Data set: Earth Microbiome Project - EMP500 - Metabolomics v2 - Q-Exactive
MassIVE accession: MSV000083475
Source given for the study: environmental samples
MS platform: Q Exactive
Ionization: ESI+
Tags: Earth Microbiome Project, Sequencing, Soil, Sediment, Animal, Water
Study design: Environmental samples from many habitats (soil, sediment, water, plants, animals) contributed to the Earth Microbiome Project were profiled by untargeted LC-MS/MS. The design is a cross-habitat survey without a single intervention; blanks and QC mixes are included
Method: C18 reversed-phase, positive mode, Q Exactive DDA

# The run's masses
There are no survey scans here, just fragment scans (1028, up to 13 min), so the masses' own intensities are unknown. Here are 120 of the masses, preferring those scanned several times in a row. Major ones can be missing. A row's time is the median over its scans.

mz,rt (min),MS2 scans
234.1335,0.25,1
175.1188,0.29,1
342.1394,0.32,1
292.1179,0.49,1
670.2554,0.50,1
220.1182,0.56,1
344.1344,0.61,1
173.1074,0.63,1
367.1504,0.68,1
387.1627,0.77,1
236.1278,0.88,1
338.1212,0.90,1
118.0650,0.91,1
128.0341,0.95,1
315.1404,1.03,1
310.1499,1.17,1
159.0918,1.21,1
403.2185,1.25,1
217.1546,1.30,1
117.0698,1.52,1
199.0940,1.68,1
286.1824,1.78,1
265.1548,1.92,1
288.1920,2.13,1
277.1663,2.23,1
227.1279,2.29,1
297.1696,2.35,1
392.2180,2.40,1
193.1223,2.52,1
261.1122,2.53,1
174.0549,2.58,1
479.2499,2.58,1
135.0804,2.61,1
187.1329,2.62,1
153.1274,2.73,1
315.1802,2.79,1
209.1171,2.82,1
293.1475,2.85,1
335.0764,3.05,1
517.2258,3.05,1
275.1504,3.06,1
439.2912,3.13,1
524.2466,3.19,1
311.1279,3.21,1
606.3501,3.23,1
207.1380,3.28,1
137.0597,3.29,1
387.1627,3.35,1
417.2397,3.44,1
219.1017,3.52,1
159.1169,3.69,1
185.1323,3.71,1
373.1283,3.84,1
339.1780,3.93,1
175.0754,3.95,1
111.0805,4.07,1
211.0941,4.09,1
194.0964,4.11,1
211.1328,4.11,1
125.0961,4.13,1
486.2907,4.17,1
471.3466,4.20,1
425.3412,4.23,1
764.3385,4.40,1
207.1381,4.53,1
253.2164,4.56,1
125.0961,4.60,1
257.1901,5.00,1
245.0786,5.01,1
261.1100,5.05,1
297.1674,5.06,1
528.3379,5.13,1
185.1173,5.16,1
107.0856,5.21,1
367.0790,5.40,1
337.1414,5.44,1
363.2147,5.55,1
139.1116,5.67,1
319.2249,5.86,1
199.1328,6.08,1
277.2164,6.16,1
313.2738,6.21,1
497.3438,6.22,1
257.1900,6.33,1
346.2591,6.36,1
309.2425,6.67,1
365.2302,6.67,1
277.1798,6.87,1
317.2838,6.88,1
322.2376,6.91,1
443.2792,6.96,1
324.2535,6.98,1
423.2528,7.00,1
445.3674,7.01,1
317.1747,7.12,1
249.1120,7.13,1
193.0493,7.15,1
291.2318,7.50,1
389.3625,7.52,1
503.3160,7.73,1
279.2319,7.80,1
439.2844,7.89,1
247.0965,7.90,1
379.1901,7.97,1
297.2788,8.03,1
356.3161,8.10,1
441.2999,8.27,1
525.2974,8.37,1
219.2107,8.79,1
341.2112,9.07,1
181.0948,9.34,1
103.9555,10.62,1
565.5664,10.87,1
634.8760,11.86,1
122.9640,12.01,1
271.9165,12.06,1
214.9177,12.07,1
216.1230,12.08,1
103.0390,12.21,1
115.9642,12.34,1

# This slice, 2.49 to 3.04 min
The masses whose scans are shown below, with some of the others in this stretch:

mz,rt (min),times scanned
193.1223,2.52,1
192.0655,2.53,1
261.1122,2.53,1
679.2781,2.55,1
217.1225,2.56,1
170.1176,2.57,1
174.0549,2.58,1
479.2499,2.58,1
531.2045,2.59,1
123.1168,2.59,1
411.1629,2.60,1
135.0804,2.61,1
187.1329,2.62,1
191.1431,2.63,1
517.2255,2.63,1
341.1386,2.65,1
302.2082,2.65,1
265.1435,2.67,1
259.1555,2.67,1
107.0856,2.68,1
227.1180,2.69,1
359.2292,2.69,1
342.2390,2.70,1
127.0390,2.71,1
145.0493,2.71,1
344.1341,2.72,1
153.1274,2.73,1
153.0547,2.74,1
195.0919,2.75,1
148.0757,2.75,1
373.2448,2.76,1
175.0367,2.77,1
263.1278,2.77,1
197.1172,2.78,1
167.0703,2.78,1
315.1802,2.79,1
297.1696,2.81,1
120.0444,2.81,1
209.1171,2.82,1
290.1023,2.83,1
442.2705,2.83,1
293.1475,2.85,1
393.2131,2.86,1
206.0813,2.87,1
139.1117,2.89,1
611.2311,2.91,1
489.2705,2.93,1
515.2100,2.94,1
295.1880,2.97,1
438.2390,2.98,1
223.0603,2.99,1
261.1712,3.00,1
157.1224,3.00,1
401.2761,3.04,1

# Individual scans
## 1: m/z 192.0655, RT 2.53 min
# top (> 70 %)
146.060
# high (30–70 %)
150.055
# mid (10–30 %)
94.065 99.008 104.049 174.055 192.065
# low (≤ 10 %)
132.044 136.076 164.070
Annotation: C10H10NO3+; most likely C10H9NO3 as [M+H]+. No structure assigned.
Peak formulas, by exact mass:
94.065 = C6H8N+ (loss of C4H2O3)
99.008 = C4H3O3+ (loss of C6H7N)
104.049 = C7H6N+ (loss of C3H4O3)
132.044 = C8H6NO+ (loss of C2H4O2)
136.076 = C8H10NO+ (loss of C2O2)
146.060 = C9H8NO+ (loss of CH2O2)
150.055 = C8H8NO2+ (loss of C2H2O)
164.070 = C9H10NO2+ (loss of CO)
174.055 = C10H8NO2+ (loss of H2O)
192.065 = C10H10NO3+ precursor

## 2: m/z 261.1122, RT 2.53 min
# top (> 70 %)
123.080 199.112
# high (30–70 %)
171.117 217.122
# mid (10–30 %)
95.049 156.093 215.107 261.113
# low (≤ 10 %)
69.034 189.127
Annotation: Ion formula C15H17O4+; adduct and structure open.
Peak formulas, by exact mass:
69.034 = C4H5O+
95.049 = C6H7O+
123.080 = C8H11O+
156.093 = C12H12+•
171.117 = C13H15+ (loss of C2H2O4)
189.127 = C13H17O+ (loss of C2O3)
199.112 = C14H15O+ (loss of CH2O3)
215.107 = C14H15O2+ (loss of CH2O2)
217.122 = C14H17O2+ (loss of CO2)
261.113 = C15H17O4+ precursor

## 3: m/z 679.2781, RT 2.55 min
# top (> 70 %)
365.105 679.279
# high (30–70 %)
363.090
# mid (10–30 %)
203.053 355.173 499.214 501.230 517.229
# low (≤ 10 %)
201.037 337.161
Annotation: C28H48NaO17+; most likely C28H48O17 as [M+Na]+. No structure assigned.
Peak formulas, by exact mass:
201.037 = C6H10NaO6+
203.053 = C6H12NaO6+
337.161 = C16H26NaO6+
355.173 = C16H28NaO7+
363.090 = C12H20NaO11+
365.105 = C12H22NaO11+
499.214 = C22H36NaO11+
501.230 = C22H38NaO11+
517.229 = C24H37O12+
679.279 = C28H48NaO17+ precursor

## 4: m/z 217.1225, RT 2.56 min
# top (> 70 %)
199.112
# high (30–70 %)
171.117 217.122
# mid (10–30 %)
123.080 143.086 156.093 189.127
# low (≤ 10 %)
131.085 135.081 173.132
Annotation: Ion formula C14H17O2+; adduct and structure open.
Peak formulas, by exact mass:
123.080 = C8H11O+ (loss of C6H6O)
131.085 = C10H11+ (loss of C4H6O2)
135.081 = C9H11O+ (loss of C5H6O)
143.086 = C11H11+ (loss of C3H6O2)
156.093 = C12H12+•
171.117 = C13H15+ (loss of CH2O2)
173.132 = C13H17+ (loss of CO2)
189.127 = C13H17O+ (loss of CO)
199.112 = C14H15O+ (loss of H2O)
217.122 = C14H17O2+ precursor

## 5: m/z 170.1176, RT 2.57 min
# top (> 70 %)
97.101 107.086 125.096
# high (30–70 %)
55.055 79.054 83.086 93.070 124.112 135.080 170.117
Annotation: Ion formula C9H16NO2+; adduct and structure open.
Candidates for C9H17NO3 [M+H-H2O]+, with the chance of each:
9-amino-9-oxononanoic acid, NC(=O)CCCCCCCC(=O)O: 0.10
not listed: 0.90
Peak formulas, by exact mass:
55.055 = C4H7+
79.054 = C6H7+ (loss of C3H9NO2)
83.086 = C6H11+ (loss of C3H5NO2)
93.070 = C7H9+ (loss of C2H7NO2)
97.101 = C7H13+ (loss of C2H3NO2)
107.086 = C8H11+ (loss of CH5NO2)
124.112 = C8H14N+ (loss of CH2O2)
125.096 = C8H13O+ (loss of CH3NO)
135.080 = C9H11O+ (loss of H2O + NH3)
170.117 = C9H16NO2+ precursor

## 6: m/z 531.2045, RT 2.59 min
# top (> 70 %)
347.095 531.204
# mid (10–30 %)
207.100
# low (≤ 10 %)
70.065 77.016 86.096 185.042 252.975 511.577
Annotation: Ion formula probably C22H36NaO13+.
Peak formulas, by exact mass:
207.100 = C10H16NaO3+
347.095 = C12H20NaO10+
531.204 = C22H36NaO13+ precursor

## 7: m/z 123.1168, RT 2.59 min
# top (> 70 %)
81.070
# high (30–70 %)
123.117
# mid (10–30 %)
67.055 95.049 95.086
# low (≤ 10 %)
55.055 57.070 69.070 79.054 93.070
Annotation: Ion formula C9H15+; adduct and structure open.
Peak formulas, by exact mass:
57.070 = C4H9+ (loss of C5H6)
67.055 = C5H7+ (loss of C4H8)
79.054 = C6H7+ (loss of C3H8)
81.070 = C6H9+ (loss of C3H6)
95.086 = C7H11+ (loss of C2H4)
123.117 = C9H15+ precursor

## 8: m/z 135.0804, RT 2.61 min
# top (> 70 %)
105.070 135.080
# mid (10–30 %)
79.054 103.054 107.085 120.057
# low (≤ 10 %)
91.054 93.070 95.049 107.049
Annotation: Ion formula C9H11O+; adduct and structure open.
Peak formulas, by exact mass:
79.054 = C6H7+ (loss of C3H4O)
91.054 = C7H7+ (loss of C2H4O)
93.070 = C7H9+ (loss of C2H2O)
95.049 = C6H7O+ (loss of C3H4)
103.054 = C8H7+ (loss of CH4O)
105.070 = C8H9+ (loss of CH2O)
107.085 = C8H11+ (loss of CO)
120.057 = C8H8O+•
135.080 = C9H11O+ precursor

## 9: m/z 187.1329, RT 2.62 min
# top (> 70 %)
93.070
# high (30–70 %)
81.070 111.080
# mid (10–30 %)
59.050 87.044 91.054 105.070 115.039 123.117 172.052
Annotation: Ion formula C10H19O3+; adduct and structure open.
Peak formulas, by exact mass:
59.050 = C3H7O+
81.070 = C6H9+
87.044 = C4H7O2+
91.054 = C7H7+
93.070 = C7H9+
105.070 = C8H9+
111.080 = C7H11O+ (loss of C3H8O2)
115.039 = C5H7O3+ (loss of C5H12)
123.117 = C9H15+ (loss of CH2O2 + H2O)

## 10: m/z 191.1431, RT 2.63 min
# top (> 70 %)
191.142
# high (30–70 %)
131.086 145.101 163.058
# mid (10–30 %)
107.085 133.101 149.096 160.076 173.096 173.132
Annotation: Ion formula C13H19O+; adduct and structure open.
Peak formulas, by exact mass:
107.085 = C8H11+ (loss of C5H8O)
131.086 = C10H11+ (loss of C3H8O)
133.101 = C10H13+ (loss of C3H6O)
145.101 = C11H13+ (loss of C2H6O)
149.096 = C10H13O+ (loss of C3H6)
173.132 = C13H17+ (loss of H2O)
191.142 = C13H19O+ precursor

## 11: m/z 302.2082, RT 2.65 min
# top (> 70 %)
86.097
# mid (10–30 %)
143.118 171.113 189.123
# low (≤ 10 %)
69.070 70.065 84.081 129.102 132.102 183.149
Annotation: C14H28N3O4+; most likely C14H27N3O4 as [M+H]+. No structure assigned.
Peak formulas, by exact mass:
69.070 = C5H9+
70.065 = C4H8N+
86.097 = C5H12N+
132.102 = C6H14NO2+
143.118 = C7H15N2O+
171.113 = C8H15N2O2+
189.123 = C8H17N2O3+

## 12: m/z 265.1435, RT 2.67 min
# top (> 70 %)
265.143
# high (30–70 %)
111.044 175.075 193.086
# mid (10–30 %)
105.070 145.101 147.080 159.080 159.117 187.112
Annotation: Ion formula C15H21O4+; adduct and structure open.
Peak formulas, by exact mass:
105.070 = C8H9+
111.044 = C6H7O2+
145.101 = C11H13+
147.080 = C10H11O+
159.080 = C11H11O+
159.117 = C12H15+
175.075 = C11H11O2+ (loss of C4H10O2)
187.112 = C13H15O+ (loss of C2H6O3)
193.086 = C11H13O3+ (loss of C4H8O)
265.143 = C15H21O4+ precursor

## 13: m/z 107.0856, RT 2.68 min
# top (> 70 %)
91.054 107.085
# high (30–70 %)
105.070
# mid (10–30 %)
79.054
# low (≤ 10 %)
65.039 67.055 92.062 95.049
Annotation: Ion formula C8H11+; adduct and structure open.
Peak formulas, by exact mass:
65.039 = C5H5+ (loss of C3H6)
79.054 = C6H7+ (loss of C2H4)
91.054 = C7H7+ (loss of CH4)
107.085 = C8H11+ precursor

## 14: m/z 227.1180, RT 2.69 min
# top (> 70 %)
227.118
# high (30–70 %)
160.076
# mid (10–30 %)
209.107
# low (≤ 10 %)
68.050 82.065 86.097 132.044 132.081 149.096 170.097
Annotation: Ion formula C14H15N2O+; adduct and structure open. Class: Indoles and derivatives.
Peak formulas, by exact mass:
68.050 = C4H6N+
82.065 = C5H8N+
132.044 = C8H6NO+ (loss of C6H9N)
132.081 = C9H10N+ (loss of C5H5NO)
160.076 = C10H10NO+ (loss of C4H5N)
170.097 = C12H12N+ (loss of C2H3NO)
209.107 = C14H13N2+ (loss of H2O)
227.118 = C14H15N2O+ precursor

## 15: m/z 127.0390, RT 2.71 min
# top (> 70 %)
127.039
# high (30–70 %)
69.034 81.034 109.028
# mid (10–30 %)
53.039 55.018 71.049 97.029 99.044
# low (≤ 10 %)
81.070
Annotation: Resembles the [M+H-H2O]+ spectrum of 3,4-dihydroxyphenylglycol (OCC(O)c1ccc(O)c(O)c1, m/z 153.0546); the precursor differs by -C2H2. Ion formula C6H7O3+. The link is tentative.
Peak formulas, by exact mass:
53.039 = C4H5+ (loss of C2H2O3)
69.034 = C4H5O+ (loss of C2H2O2)
71.049 = C4H7O+ (loss of C2O2)
81.034 = C5H5O+ (loss of CH2O2)
97.029 = C5H5O2+ (loss of CH2O)
99.044 = C5H7O2+ (loss of CO)
109.028 = C6H5O2+ (loss of H2O)
127.039 = C6H7O3+ precursor

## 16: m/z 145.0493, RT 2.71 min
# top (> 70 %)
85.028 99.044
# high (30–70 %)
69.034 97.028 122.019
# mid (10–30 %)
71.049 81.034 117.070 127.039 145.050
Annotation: Ion formula C6H9O4+; adduct and structure open.
Peak formulas, by exact mass:
69.034 = C4H5O+ (loss of C2H4O3)
71.049 = C4H7O+ (loss of C2H2O3)
81.034 = C5H5O+ (loss of CH2O2 + H2O)
85.028 = C4H5O2+ (loss of C2H4O2)
97.028 = C5H5O2+ (loss of CH4O2)
99.044 = C5H7O2+ (loss of CH2O2)
127.039 = C6H7O3+ (loss of H2O)
145.050 = C6H9O4+ precursor

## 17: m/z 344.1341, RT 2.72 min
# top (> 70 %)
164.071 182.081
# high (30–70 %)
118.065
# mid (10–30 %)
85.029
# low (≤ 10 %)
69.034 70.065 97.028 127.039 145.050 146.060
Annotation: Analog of 3-[4-[(2S,3R,4S,5S,6R)-3,4,5-trihydroxy-6-(hydroxymethyl)oxan-2-yl]oxyphenyl]prop-2-enoic acid (O=C(O)C=Cc1ccc(OC2OC(CO)C(O)C(O)C2O)cc1); mass difference +17.0265, +H3N. That gives C15H22NO8+. Likely change: ammonia added, most simply the ammonium adduct of the same compound. Treat the relationship as a lead only.
Peak formulas, by exact mass:
85.029 = C4H5O2+
97.028 = C5H5O2+
127.039 = C6H7O3+
145.050 = C6H9O4+
164.071 = C9H10NO2+
182.081 = C9H12NO3+

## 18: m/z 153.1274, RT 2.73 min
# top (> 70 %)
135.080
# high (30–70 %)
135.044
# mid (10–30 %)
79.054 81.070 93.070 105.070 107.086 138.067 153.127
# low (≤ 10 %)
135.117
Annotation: Ion formula C10H17O+; adduct and structure open. Some main peaks are unassigned, so the spectrum may be mixed.

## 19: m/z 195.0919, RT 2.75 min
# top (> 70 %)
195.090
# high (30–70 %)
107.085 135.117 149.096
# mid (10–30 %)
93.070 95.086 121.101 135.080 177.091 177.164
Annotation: Small ions: 135.117 C10H15+, 121.101 C9H13+, 107.085 C8H11+, 95.086 C7H11+, 93.070 C7H9+. Formula: undetermined. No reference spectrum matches.

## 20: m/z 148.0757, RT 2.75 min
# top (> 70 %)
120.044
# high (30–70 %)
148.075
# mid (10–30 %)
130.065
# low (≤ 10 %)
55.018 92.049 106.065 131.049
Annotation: Ion formula C9H10NO+; adduct and structure open.
Candidates for C9H9NO [M+H]+, with the chance of each:
1-(2-aminophenyl)prop-2-en-1-one, C=CC(=O)c1ccccc1N: 0.19
not listed: 0.81
Peak formulas, by exact mass:
120.044 = C7H6NO+ (loss of C2H4)
130.065 = C9H8N+ (loss of H2O)
148.075 = C9H10NO+ precursor

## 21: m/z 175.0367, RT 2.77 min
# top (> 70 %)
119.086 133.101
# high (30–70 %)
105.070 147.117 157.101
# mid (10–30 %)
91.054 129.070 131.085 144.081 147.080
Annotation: Small ions: 91.054 C7H7+. Commonly read as 91.054 (benzyl or tropylium), though other structures fit. Formula: undetermined. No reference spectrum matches.

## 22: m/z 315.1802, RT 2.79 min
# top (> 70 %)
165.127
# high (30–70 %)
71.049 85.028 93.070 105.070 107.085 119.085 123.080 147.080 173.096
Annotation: Ion formula C16H27O6+; adduct and structure open.
Peak formulas, by exact mass:
71.049 = C4H7O+
85.028 = C4H5O2+
93.070 = C7H9+
105.070 = C8H9+
107.085 = C8H11+
119.085 = C9H11+
123.080 = C8H11O+
147.080 = C10H11O+
165.127 = C11H17O+
173.096 = C12H13O+

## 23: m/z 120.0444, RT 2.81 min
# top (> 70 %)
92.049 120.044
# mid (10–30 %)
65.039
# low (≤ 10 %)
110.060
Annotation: Likely 2-Aminobenzoic acid, Nc1ccccc1C(=O)O or a close isomer (C7H7NO2, [M+H-H2O]+).
Candidates for C7H7NO2 [M+H-H2O]+, with the chance of each:
2-Aminobenzoic acid, Nc1ccccc1C(=O)O: 0.23
not listed: 0.77
Peak formulas, by exact mass:
65.039 = C5H5+ (loss of C2HNO)
92.049 = C6H6N+ (loss of CO)
120.044 = C7H6NO+ precursor

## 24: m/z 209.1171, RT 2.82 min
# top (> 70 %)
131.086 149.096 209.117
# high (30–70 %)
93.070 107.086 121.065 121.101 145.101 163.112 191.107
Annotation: [M+H-H2O]+ of C12H18O4; a weak lead is 12-hydroxyjasmonic acid, O=C(O)CC1CCC(=O)C1CC=CCCO or something close to it.
Candidates for C12H18O4 [M+H-H2O]+, with the chance of each:
12-hydroxyjasmonic acid, O=C(O)CC1CCC(=O)C1CC=CCCO: 0.18
4'-hydroxyjasmonic acid, CC(O)C=CCC1C(=O)CCC1CC(=O)O: 0.06
not listed: 0.76
Peak formulas, by exact mass:
93.070 = C7H9+
107.086 = C8H11+
121.065 = C8H9O+ (loss of C4H8O2)
121.101 = C9H13+ (loss of C3H4O3)
131.086 = C10H11+ (loss of C2H6O3)
145.101 = C11H13+ (loss of CH2O2 + H2O)
149.096 = C10H13O+ (loss of C2H4O2)
163.112 = C11H15O+ (loss of CH2O2)
191.107 = C12H15O2+ (loss of H2O)
209.117 = C12H17O3+ precursor

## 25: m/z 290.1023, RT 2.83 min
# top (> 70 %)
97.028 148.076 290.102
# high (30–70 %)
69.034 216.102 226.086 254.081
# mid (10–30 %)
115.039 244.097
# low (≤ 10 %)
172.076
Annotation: C15H16NO5+; most likely C15H15NO5 as [M+H]+. No structure assigned.
Candidates for C15H15NO5 [M+H]+, with the chance of each:
O=C1CCN(C(=O)C2CCC(C(=O)O)O2)c2ccccc21 (in silico): 0.14
C#CCOc1cccc(NC(=O)C2CCC(C(=O)O)O2)c1: 0.07
O=C(O)CCc1ccccc1N1C(=O)C2CCC(O2)C1=O: 0.05
O=C(O)CCc1cccc(N2C(=O)C3CCC(O3)C2=O)c1: 0.04
not listed: 0.70
Peak formulas, by exact mass:
69.034 = C4H5O+
97.028 = C5H5O2+
115.039 = C5H7O3+
148.076 = C9H10NO+
172.076 = C11H10NO+
216.102 = C13H14NO2+ (loss of C2H2O3)
226.086 = C14H12NO2+ (loss of CH2O2 + H2O)
244.097 = C14H14NO3+ (loss of CH2O2)
254.081 = C15H12NO3+ (loss of 2 H2O)
290.102 = C15H16NO5+ precursor

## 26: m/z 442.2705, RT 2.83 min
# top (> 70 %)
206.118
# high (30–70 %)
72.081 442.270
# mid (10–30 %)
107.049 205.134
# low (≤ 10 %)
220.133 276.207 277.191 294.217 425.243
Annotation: C25H36N3O4+; most likely C25H35N3O4 as [M+H]+. No structure assigned.
Candidates for C25H35N3O4 [M+H]+, with the chance of each:
NCCCCN(CCCNC(=O)CCc1ccc(O)cc1)C(=O)CCc1ccc(O)cc1 (in silico): 0.17
O=C(CCc1ccc(O)cc1)NCCCCNCCCNC(=O)CCc1ccc(O)cc1 (in silico): 0.03
not listed: 0.80
Peak formulas, by exact mass:
72.081 = C4H10N+
107.049 = C7H7O+
205.134 = C12H17N2O+
206.118 = C12H16NO2+
220.133 = C13H18NO2+
276.207 = C16H26N3O+
277.191 = C16H25N2O2+
294.217 = C16H28N3O2+
425.243 = C25H33N2O4+ (loss of NH3)
442.270 = C25H36N3O4+ precursor

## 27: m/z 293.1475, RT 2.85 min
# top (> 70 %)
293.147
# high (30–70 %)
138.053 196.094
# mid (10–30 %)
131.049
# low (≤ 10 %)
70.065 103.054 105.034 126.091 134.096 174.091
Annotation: C13H22N2NaO4+; most likely C13H22N2O4 as [M+Na]+. No structure assigned. Class: Carboxylic acids and derivatives.
Peak formulas, by exact mass:
70.065 = C4H8N+
105.034 = C7H5O+
126.091 = C7H12NO+
131.049 = C9H7O+
138.053 = C5H9NNaO2+
174.091 = C11H12NO+
196.094 = C8H15NNaO3+ (loss of C5H7NO)
293.147 = C13H22N2NaO4+ precursor

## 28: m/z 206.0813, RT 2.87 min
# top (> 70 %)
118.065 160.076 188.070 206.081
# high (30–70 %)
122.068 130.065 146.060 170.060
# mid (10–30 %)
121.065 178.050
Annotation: C11H11NO3, seen as [M+H]+. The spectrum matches Indolelactic acid, O=C(O)C(O)Cc1c[nH]c2ccccc12 (MSI level 2).
Peak formulas, by exact mass:
118.065 = C8H8N+ from *c1c[nH]c2ccccc12
130.065 = C9H8N+ indolylmethyl (quinolinium)
146.060 = C9H8NO+ (loss of C2H4O2)
160.076 = C10H10NO+ (loss of CH2O2)
170.060 = C11H8NO+ (loss of 2 H2O)
188.070 = C11H10NO2+ (loss of H2O)
206.081 = C11H12NO3+ precursor

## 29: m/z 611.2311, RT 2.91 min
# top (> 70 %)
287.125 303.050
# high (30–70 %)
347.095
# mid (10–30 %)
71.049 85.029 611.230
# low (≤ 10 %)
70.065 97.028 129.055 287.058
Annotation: C27H40NaO14+; most likely C27H40O14 as [M+Na]+. No structure assigned.
Peak formulas, by exact mass:
71.049 = C4H7O+
85.029 = C4H5O2+
129.055 = C6H9O3+
287.125 = C15H20NaO4+
303.050 = C15H11O7+
347.095 = C12H20NaO10+
611.230 = C27H40NaO14+ precursor

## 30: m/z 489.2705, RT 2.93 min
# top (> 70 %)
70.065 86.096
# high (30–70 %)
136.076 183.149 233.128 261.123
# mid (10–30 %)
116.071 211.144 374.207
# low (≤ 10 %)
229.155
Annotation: [M+H]+ of C25H36N4O6; a weak lead is CC(C)CC(N)C(=O)N1CCCC1C(=O)NC(Cc1ccc(O)cc1)C(=O)N1CCCC1C(=O)O or something close to it. Class: Polypeptides.
Peak formulas, by exact mass:
70.065 = C4H8N+
86.096 = C5H12N+
116.071 = C5H10NO2+
136.076 = C8H10NO+
183.149 = C10H19N2O+
211.144 = C11H19N2O2+
229.155 = C11H21N2O3+
233.128 = C13H17N2O2+
261.123 = C14H17N2O3+
374.207 = C20H28N3O4+

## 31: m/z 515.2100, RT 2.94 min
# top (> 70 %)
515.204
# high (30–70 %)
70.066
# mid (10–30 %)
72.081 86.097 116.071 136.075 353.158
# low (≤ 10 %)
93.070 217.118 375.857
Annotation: Precursor loses C6H10O5 to 353.158. Small ions: 136.075 C8H10NO+, 116.071 C5H10NO2+, 93.070 C7H9+, 86.097 C5H12N+, 72.081 C4H10N+, 70.066 C4H8N+. Commonly read as 136.075 (tyrosine immonium), 86.097 (leucine or isoleucine immonium), 70.066 (proline immonium), though other structures fit. Formula: undetermined. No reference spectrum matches.

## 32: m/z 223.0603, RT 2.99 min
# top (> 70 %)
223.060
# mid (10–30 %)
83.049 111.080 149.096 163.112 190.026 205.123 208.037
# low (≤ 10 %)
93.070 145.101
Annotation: Ion formula probably C11H11O5+.

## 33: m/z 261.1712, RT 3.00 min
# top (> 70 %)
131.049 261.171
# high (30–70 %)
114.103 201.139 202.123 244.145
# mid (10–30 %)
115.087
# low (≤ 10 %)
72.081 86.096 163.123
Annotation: Level 3: related to the [M+H]+ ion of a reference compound, C=CC(=O)NCCCCN=C(N)N, with +C6H4 (+76.0313 Da). That gives C14H20N4O ([M+H]+). The link is tentative.
Peak formulas, by exact mass:
72.081 = C4H10N+
114.103 = C5H12N3+
115.087 = C5H11N2O+
131.049 = C9H7O+
201.139 = C13H17N2+ (loss of CH4N2O)
202.123 = C13H16NO+ (loss of CH5N3)
244.145 = C14H18N3O+ (loss of NH3)
261.171 = C14H21N4O+ precursor

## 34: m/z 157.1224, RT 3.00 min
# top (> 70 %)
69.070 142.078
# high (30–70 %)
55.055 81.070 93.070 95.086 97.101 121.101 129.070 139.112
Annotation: C9H17O2+; most likely C9H16O2 as [M+H]+. No structure assigned.
Candidates for C9H16O2 [M+H]+, with the chance of each:
Delta-nonalactone, CCCCC1CCCC(=O)O1: 0.08
Allyl hexanoate, C=CCOC(=O)CCCCC: 0.04
not listed: 0.88
Peak formulas, by exact mass:
55.055 = C4H7+
69.070 = C5H9+ (loss of C4H8O2)
81.070 = C6H9+ (loss of C3H8O2)
93.070 = C7H9+
95.086 = C7H11+ (loss of C2H6O2)
97.101 = C7H13+ (loss of C2H4O2)
121.101 = C9H13+ (loss of 2 H2O)
139.112 = C9H15O+ (loss of H2O)

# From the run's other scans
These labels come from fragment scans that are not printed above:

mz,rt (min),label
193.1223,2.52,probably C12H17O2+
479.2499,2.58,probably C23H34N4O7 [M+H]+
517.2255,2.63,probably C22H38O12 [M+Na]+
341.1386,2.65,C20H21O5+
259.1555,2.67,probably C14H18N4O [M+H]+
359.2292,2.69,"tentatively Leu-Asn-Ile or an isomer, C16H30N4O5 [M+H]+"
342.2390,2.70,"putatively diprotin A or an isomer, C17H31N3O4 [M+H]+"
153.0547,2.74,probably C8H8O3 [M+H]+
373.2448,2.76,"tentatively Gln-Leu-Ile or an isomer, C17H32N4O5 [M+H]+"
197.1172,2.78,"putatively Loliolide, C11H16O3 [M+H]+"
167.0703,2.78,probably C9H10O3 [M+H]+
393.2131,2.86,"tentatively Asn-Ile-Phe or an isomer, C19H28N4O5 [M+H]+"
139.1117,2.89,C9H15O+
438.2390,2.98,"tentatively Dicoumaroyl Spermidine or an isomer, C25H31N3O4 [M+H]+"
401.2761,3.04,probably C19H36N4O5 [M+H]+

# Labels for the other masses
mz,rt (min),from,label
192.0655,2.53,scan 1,probably C10H9NO3 [M+H]+
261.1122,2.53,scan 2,C15H17O4+
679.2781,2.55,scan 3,probably C28H48O17 [M+Na]+
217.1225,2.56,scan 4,C14H17O2+
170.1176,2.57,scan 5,C9H16NO2+
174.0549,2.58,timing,probably [M+H-H2O]+ of the molecule that gives 192.0655 (C10H9NO3)
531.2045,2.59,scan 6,tentatively C22H36NaO13+
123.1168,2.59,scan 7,C9H15+
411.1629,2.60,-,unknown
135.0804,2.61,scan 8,C9H11O+
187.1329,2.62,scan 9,C10H19O3+
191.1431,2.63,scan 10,C13H19O+
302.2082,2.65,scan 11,probably C14H27N3O4 [M+H]+
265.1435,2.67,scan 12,C15H21O4+
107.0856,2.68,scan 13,C8H11+
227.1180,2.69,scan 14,C14H15N2O+
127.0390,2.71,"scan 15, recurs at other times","C6H7O3+ (perhaps background, or a peak's tail)"
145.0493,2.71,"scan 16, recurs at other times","C6H9O4+ (perhaps background, or a peak's tail)"
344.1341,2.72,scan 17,C15H22NO8+
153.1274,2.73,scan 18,probably C10H17O+ (the spectrum may be mixed)
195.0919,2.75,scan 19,unknown
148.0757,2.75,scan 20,C9H10NO+
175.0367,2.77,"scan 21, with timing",probably [M+Na]+ of the molecule that gives 153.0547 (C8H8O3)
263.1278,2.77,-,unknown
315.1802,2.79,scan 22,C16H27O6+
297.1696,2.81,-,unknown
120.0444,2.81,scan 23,"likely 2-Aminobenzoic acid or an isomer, C7H7NO2 [M+H-H2O]+"
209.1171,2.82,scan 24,"tentatively 12-hydroxyjasmonic acid or an isomer, C12H18O4 [M+H-H2O]+"
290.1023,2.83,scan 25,probably C15H15NO5 [M+H]+
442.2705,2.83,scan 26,probably C25H35N3O4 [M+H]+
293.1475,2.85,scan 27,probably C13H22N2O4 [M+Na]+
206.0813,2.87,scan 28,"putatively Indolelactic acid, C11H11NO3 [M+H]+"
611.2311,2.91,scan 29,probably C27H40O14 [M+Na]+
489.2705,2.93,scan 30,"tentatively CC(C)CC(N)C(=O)N1CCCC1C(=O)NC(Cc1ccc(O)cc1)C(=O)N1CCCC1C(=O)O or an isomer, C25H36N4O6 [M+H]+"
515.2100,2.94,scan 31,unknown
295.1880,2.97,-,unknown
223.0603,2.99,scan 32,tentatively C11H11O5+
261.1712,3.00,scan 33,probably C14H20N4O [M+H]+
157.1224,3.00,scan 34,probably C9H16O2 [M+H]+

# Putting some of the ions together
- At 2.53 min, 2 masses probably come from one molecule, C10H9NO3: 192.0655 [M+H]+ and 174.0549 [M+H-H2O]+.
- At 2.74 min, 2 masses probably come from one molecule, C8H8O3: 153.0547 [M+H]+ and 175.0367 [M+Na]+.